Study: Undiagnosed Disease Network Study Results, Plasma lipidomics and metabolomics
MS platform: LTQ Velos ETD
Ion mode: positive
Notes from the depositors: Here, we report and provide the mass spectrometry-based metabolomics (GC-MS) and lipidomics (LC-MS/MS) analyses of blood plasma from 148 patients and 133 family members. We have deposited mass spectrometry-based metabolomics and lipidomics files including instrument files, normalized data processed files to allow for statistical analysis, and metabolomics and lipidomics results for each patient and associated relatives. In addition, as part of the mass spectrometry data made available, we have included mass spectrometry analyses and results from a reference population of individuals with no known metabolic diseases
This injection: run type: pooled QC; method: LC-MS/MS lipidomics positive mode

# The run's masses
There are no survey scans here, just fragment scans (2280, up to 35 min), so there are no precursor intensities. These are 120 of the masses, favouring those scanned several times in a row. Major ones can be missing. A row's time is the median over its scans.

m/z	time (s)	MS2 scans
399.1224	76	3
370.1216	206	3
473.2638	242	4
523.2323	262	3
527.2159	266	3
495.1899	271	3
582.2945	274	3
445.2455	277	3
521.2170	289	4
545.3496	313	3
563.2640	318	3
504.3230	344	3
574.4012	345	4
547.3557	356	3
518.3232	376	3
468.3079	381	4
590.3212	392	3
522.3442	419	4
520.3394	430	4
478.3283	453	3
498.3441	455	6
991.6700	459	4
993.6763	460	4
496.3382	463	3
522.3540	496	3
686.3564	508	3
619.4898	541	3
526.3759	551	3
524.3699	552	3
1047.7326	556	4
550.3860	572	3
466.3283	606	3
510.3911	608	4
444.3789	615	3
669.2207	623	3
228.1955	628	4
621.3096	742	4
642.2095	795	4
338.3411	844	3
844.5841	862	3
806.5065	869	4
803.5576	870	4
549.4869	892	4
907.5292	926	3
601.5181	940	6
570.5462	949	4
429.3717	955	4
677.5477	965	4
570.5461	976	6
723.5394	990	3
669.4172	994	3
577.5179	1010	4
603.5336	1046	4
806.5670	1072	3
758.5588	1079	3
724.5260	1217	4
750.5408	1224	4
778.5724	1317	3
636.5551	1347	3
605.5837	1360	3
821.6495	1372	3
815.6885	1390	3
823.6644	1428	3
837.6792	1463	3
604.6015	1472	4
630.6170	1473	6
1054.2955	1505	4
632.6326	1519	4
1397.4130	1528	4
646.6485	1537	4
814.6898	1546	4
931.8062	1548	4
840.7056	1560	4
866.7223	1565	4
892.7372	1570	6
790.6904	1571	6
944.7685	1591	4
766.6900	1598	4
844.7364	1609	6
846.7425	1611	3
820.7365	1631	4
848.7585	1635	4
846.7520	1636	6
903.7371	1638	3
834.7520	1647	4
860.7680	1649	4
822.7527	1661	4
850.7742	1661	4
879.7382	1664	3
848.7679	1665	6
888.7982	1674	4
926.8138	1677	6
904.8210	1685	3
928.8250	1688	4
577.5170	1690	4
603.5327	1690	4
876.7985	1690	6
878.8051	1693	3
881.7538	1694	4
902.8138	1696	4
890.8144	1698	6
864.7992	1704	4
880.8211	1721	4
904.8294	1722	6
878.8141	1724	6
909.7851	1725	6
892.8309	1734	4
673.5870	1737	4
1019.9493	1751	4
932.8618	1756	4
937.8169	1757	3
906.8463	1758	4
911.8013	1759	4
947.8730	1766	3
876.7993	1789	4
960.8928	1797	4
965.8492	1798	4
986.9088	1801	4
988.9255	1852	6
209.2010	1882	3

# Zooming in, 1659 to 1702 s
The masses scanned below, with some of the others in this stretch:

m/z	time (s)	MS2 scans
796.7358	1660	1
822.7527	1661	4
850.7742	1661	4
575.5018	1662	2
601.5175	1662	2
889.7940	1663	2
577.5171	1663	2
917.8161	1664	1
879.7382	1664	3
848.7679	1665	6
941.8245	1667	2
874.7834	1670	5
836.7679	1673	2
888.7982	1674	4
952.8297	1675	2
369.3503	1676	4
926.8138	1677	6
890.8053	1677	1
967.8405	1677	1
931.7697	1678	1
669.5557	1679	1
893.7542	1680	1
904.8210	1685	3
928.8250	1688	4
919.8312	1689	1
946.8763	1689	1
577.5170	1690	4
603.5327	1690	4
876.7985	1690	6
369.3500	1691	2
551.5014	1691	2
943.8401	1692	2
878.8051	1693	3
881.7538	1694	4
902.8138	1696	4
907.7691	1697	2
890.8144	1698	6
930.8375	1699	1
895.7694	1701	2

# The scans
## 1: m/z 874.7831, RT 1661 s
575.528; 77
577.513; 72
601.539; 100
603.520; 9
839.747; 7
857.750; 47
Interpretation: Tentative composition C55H104NO6+.
Annotated peaks: 839.747 C55H99O5+ (loss of H2O + NH3); 601.539 C36H73O6+; 575.528 C37H69NO3+•

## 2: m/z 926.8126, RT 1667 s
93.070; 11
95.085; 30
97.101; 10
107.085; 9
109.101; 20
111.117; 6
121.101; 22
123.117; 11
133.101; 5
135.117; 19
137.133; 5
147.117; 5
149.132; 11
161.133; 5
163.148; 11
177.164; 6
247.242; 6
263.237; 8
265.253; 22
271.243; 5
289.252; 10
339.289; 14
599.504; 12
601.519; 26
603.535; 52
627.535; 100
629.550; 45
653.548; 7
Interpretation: [M+NH4]+ of TG 56:5, C59H104O6 (rule-based lipid annotation).
Annotated peaks: 653.548 C43H73O4+; 629.550 C41H73O4+; 627.535 C41H71O4+; 603.535 C39H71O4+; 601.519 C39H69O4+; 599.504 C39H67O4+; 339.289 C21H39O3+; 289.252 C20H33O+; 271.243 C20H31+; 265.253 C18H33O+; 263.237 C18H31O+; 247.242 C18H31+; 177.164 C13H21+; 163.148 C12H19+; 161.133 C12H17+; 149.132 C11H17+; 147.117 C11H15+; 137.133 C10H17+; 135.117 C10H15+; 133.101 C10H13+; 123.117 C9H15+; 121.101 C9H13+; 111.117 C8H15+; 109.101 C8H13+; 107.085 C8H11+; 97.101 C7H13+; 95.085 C7H11+; 93.070 C7H9+

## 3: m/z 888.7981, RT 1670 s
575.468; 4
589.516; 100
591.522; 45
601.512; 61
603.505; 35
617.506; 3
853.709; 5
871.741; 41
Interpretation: The ion is C56H106NO6+. Class: Glycerolipids.
Annotated peaks: 591.522 C37H69NO4+•; 589.516 C38H69O4+

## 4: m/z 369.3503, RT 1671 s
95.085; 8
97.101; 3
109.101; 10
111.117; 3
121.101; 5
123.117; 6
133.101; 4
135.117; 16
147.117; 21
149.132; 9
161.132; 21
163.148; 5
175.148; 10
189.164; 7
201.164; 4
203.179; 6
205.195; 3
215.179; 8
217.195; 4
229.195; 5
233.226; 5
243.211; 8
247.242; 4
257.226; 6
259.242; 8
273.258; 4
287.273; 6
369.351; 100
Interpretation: The ion is C27H45+. Class: Steroids and steroid derivatives.
Annotated peaks: 369.351 C27H45+ (precursor); 287.273 C21H35+ (loss of C6H10); 273.258 C20H33+ (loss of C7H12); 259.242 C19H31+ (loss of C8H14); 257.226 C19H29+ (loss of C8H16); 247.242 C18H31+ (loss of C9H14); 243.211 C18H27+ (loss of C9H18); 233.226 C17H29+ (loss of C10H16); 229.195 C17H25+ (loss of C10H20); 217.195 C16H25+ (loss of C11H20); 215.179 C16H23+ (loss of C11H22); 205.195 C15H25+ (loss of C12H20); 203.179 C15H23+ (loss of C12H22); 201.164 C15H21+ (loss of C12H24); 189.164 C14H21+ (loss of C13H24); 175.148 C13H19+ (loss of C14H26); 163.148 C12H19+; 161.132 C12H17+; 149.132 C11H17+; 147.117 C11H15+; 135.117 C10H15+; 133.101 C10H13+; 123.117 C9H15+; 121.101 C9H13+; 111.117 C8H15+; 109.101 C8H13+; 97.101 C7H13+; 95.085 C7H11+

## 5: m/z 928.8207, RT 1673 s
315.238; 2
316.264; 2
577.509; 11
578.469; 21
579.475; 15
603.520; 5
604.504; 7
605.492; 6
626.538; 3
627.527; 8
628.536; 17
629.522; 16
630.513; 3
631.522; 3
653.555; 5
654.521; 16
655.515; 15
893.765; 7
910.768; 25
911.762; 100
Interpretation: The ion is C59H108NO6+. What was isolated is the M+2 isotope of that ion.

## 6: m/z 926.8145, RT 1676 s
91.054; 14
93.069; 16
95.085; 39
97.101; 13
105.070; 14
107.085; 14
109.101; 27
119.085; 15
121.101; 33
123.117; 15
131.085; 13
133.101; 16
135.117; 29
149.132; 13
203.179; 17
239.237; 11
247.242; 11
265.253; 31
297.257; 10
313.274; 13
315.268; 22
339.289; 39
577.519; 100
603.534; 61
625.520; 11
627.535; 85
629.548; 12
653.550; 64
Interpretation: triacylglycerol; TG 56:5; C59H104O6; [M+NH4]+. Only the total of carbons and double bonds is known.
Annotated peaks: 653.550 C43H73O4+; 629.548 C41H73O4+; 627.535 C41H71O4+; 625.520 C41H69O4+; 603.534 C39H71O4+; 577.519 C37H69O4+; 339.289 C21H39O3+; 315.268 C22H35O+; 313.274 C19H37O3+; 297.257 C22H33+; 265.253 C18H33O+; 247.242 C18H31+; 239.237 C16H31O+; 203.179 C15H23+; 149.132 C11H17+; 135.117 C10H15+; 133.101 C10H13+; 131.085 C10H11+; 123.117 C9H15+; 121.101 C9H13+; 119.085 C9H11+; 109.101 C8H13+; 107.085 C8H11+; 105.070 C8H9+; 97.101 C7H13+; 95.085 C7H11+; 93.069 C7H9+; 91.054 C7H7+

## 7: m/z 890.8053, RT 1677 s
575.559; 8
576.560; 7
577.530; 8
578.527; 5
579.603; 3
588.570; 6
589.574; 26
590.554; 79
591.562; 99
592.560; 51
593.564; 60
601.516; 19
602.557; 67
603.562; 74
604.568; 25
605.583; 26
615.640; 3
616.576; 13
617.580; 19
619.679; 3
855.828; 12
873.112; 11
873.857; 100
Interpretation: Tentative composition C56H106NO6+. What was isolated is the M+2 isotope of that ion.

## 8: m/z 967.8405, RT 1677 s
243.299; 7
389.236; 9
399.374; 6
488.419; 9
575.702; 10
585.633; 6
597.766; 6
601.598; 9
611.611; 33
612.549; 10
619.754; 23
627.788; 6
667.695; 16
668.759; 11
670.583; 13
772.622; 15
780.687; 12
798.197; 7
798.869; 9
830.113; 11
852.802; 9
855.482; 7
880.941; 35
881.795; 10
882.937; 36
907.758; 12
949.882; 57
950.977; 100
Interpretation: Tentative composition C61H111N2O6+. This ion alone may not settle the call.

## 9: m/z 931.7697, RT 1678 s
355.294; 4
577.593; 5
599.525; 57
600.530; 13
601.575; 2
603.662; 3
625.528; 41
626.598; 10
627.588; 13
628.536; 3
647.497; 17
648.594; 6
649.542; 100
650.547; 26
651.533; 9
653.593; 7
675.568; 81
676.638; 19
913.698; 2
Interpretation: Appears at about the same time as scan 2, and the two masses fit one molecule, C59H104O6, as [M+NH4]+ there and [M+Na]+ here. So this ion is probably C59H104NaO6+.
Annotated peaks: 649.542 C40H73O6+; 627.588 C46H75+; 599.525 C36H71O6+; 577.593 C39H77O2+

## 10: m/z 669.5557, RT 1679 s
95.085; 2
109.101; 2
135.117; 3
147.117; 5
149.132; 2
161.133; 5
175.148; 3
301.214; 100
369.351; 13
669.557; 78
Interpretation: A weak lead: CE 18:3, C45H74O2, [M+Na]+.
Annotated peaks: 669.557 C45H74NaO2+ (precursor); 369.351 C27H45+; 301.214 C18H30NaO2+; 161.133 C12H17+; 147.117 C11H15+

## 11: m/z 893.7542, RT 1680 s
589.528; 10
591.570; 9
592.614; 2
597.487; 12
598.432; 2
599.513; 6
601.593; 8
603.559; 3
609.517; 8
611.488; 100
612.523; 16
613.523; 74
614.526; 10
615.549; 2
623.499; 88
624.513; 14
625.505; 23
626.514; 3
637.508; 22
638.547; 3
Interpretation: The ion is C56H102NaO6+. A better scan would help confirm this.

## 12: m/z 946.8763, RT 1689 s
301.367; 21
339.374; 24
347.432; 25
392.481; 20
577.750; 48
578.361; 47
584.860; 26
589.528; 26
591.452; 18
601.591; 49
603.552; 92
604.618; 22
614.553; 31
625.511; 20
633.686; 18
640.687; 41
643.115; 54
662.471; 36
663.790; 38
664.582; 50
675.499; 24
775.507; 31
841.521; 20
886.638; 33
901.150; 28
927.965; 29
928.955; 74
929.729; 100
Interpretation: Tentative composition C60H116NO6+.

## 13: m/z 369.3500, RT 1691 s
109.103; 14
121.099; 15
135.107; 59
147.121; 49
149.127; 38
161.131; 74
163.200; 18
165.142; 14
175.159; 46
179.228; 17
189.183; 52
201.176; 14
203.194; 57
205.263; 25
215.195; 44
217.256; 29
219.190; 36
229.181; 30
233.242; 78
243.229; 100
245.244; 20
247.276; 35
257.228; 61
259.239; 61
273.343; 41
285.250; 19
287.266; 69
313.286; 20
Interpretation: Tentative composition C27H45+. A better scan would help confirm this. Some main peaks are unassigned, so the spectrum may be mixed.

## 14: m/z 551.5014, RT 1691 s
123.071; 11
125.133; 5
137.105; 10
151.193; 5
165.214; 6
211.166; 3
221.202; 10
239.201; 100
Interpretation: Tentative composition C35H67O4+.
Annotated peaks: 239.201 C15H27O2+

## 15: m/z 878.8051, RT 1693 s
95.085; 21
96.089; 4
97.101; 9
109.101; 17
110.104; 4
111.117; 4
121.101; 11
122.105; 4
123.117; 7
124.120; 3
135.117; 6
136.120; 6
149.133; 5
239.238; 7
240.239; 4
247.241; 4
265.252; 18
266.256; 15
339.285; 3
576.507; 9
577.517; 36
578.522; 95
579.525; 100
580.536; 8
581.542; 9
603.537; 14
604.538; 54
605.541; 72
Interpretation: Tentative composition C55H106NO6+. What was isolated is the M+2 isotope of that ion.

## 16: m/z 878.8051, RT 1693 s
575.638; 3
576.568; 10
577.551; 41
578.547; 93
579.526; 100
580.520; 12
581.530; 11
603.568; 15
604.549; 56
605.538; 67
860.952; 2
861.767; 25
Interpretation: Tentative composition C55H106NO6+. What was isolated is the M+2 isotope of that ion.

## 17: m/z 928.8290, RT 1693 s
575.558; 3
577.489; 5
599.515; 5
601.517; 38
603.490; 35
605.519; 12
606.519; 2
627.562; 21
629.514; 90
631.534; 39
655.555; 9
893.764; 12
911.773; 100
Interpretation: The ion is C59H110NO6+. A better scan would help confirm this.

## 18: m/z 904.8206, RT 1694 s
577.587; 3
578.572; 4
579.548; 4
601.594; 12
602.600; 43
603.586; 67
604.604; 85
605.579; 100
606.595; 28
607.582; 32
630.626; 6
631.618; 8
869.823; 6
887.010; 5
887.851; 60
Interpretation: The ion is C57H108NO6+. What was isolated is the M+2 isotope of that ion.

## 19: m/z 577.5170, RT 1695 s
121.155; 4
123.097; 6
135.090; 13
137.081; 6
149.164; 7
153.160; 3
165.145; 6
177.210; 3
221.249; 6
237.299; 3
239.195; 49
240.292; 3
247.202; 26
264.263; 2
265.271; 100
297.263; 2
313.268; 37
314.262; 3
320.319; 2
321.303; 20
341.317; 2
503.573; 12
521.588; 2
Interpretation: The ion is C37H69O4+. A better scan would help confirm this. Some main peaks are unassigned, so the spectrum may be mixed.

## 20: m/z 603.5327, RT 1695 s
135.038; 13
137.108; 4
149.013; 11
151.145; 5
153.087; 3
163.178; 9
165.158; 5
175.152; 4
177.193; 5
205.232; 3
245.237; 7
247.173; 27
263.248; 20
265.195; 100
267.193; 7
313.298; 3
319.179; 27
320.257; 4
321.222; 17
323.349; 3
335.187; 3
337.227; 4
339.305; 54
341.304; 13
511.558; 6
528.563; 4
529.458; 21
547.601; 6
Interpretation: The ion is C39H71O4+. A better scan would help confirm this.

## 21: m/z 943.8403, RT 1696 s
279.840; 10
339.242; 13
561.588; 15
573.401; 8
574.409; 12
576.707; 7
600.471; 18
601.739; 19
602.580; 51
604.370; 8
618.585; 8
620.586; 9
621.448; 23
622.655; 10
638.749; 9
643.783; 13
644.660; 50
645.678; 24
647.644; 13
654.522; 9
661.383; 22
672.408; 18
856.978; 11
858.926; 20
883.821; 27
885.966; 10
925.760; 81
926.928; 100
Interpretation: Tentative composition C59H111N2O6+. This ion alone may not settle the call.

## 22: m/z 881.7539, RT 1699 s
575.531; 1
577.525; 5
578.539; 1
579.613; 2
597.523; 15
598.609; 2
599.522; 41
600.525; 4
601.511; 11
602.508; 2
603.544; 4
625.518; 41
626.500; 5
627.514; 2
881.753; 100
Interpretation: C55H102NaO6+; most likely C55H102O6 as [M+Na]+. No structure assigned. A better scan would help confirm this.
Annotated peaks: 881.753 C55H102NaO6+ (precursor); 625.518 C39H70NaO4+; 599.522 C36H71O6+

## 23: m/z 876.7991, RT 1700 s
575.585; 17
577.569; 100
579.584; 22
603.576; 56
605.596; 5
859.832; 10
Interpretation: Comes out with scan 22, and together they fit one molecule, C55H102O6, as [M+Na]+ there and [M+NH4]+ here. So this ion is probably C55H106NO6+.

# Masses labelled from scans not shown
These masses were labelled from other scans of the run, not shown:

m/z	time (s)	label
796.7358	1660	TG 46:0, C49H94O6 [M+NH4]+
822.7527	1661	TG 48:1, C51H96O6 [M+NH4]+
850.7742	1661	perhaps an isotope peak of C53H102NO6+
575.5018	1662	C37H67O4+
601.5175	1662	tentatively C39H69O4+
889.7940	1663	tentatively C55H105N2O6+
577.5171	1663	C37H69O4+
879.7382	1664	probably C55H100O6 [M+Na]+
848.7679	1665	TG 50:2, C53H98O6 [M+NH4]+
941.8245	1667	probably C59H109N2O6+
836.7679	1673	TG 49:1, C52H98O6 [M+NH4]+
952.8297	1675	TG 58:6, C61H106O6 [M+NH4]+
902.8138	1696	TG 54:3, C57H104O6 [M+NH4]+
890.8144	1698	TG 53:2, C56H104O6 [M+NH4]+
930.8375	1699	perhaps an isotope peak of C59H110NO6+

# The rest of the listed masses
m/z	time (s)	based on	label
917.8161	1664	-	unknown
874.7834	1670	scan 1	tentatively C55H104NO6+
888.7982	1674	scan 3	C56H106NO6+
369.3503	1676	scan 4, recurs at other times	C27H45+ (perhaps background, or a peak's tail)
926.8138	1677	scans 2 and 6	TG 56:5, C59H104O6 [M+NH4]+
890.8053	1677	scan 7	perhaps an isotope peak of C56H106NO6+
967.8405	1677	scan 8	tentatively C61H111N2O6+
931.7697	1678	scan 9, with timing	probably [M+Na]+ of the molecule that gives 926.8138 (TG 56:5)
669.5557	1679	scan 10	tentatively CE 18:3, C45H74O2 [M+Na]+
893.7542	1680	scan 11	probably C56H102NaO6+
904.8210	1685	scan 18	perhaps an isotope peak of C57H108NO6+
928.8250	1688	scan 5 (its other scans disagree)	perhaps an isotope peak of C59H108NO6+
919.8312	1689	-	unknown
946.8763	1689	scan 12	tentatively C60H116NO6+
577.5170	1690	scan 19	probably C37H69O4+ (the spectrum may be mixed)
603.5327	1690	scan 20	probably C39H71O4+
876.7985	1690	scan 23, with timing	probably [M+NH4]+ of the molecule that gives 881.7538 (C55H102O6)
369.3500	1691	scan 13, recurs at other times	tentatively C27H45+ (the spectrum may be mixed) (perhaps background, or a peak's tail)
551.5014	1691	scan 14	tentatively C35H67O4+
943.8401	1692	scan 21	tentatively C59H111N2O6+
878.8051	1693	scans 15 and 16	perhaps an isotope peak of C55H106NO6+
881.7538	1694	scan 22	probably C55H102O6 [M+Na]+
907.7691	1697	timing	probably [M+Na]+ of the molecule that gives 902.8138 (TG 54:3)
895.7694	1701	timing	probably [M+Na]+ of the molecule that gives 890.8144 (TG 53:2)

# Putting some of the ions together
- At 1677 s, 2 masses probably come from one molecule, TG 56:5 (C59H104O6): 926.8138 [M+NH4]+ and 931.7697 [M+Na]+.
- At 1694 s, 2 masses probably come from one molecule, C55H102O6: 881.7538 [M+Na]+ and 876.7985 [M+NH4]+.
- At 1696 s, 2 masses probably come from one molecule, TG 54:3 (C57H104O6): 902.8138 [M+NH4]+ and 907.7691 [M+Na]+.
- At 1698 s, 2 masses probably come from one molecule, TG 53:2 (C56H104O6): 890.8144 [M+NH4]+ and 895.7694 [M+Na]+.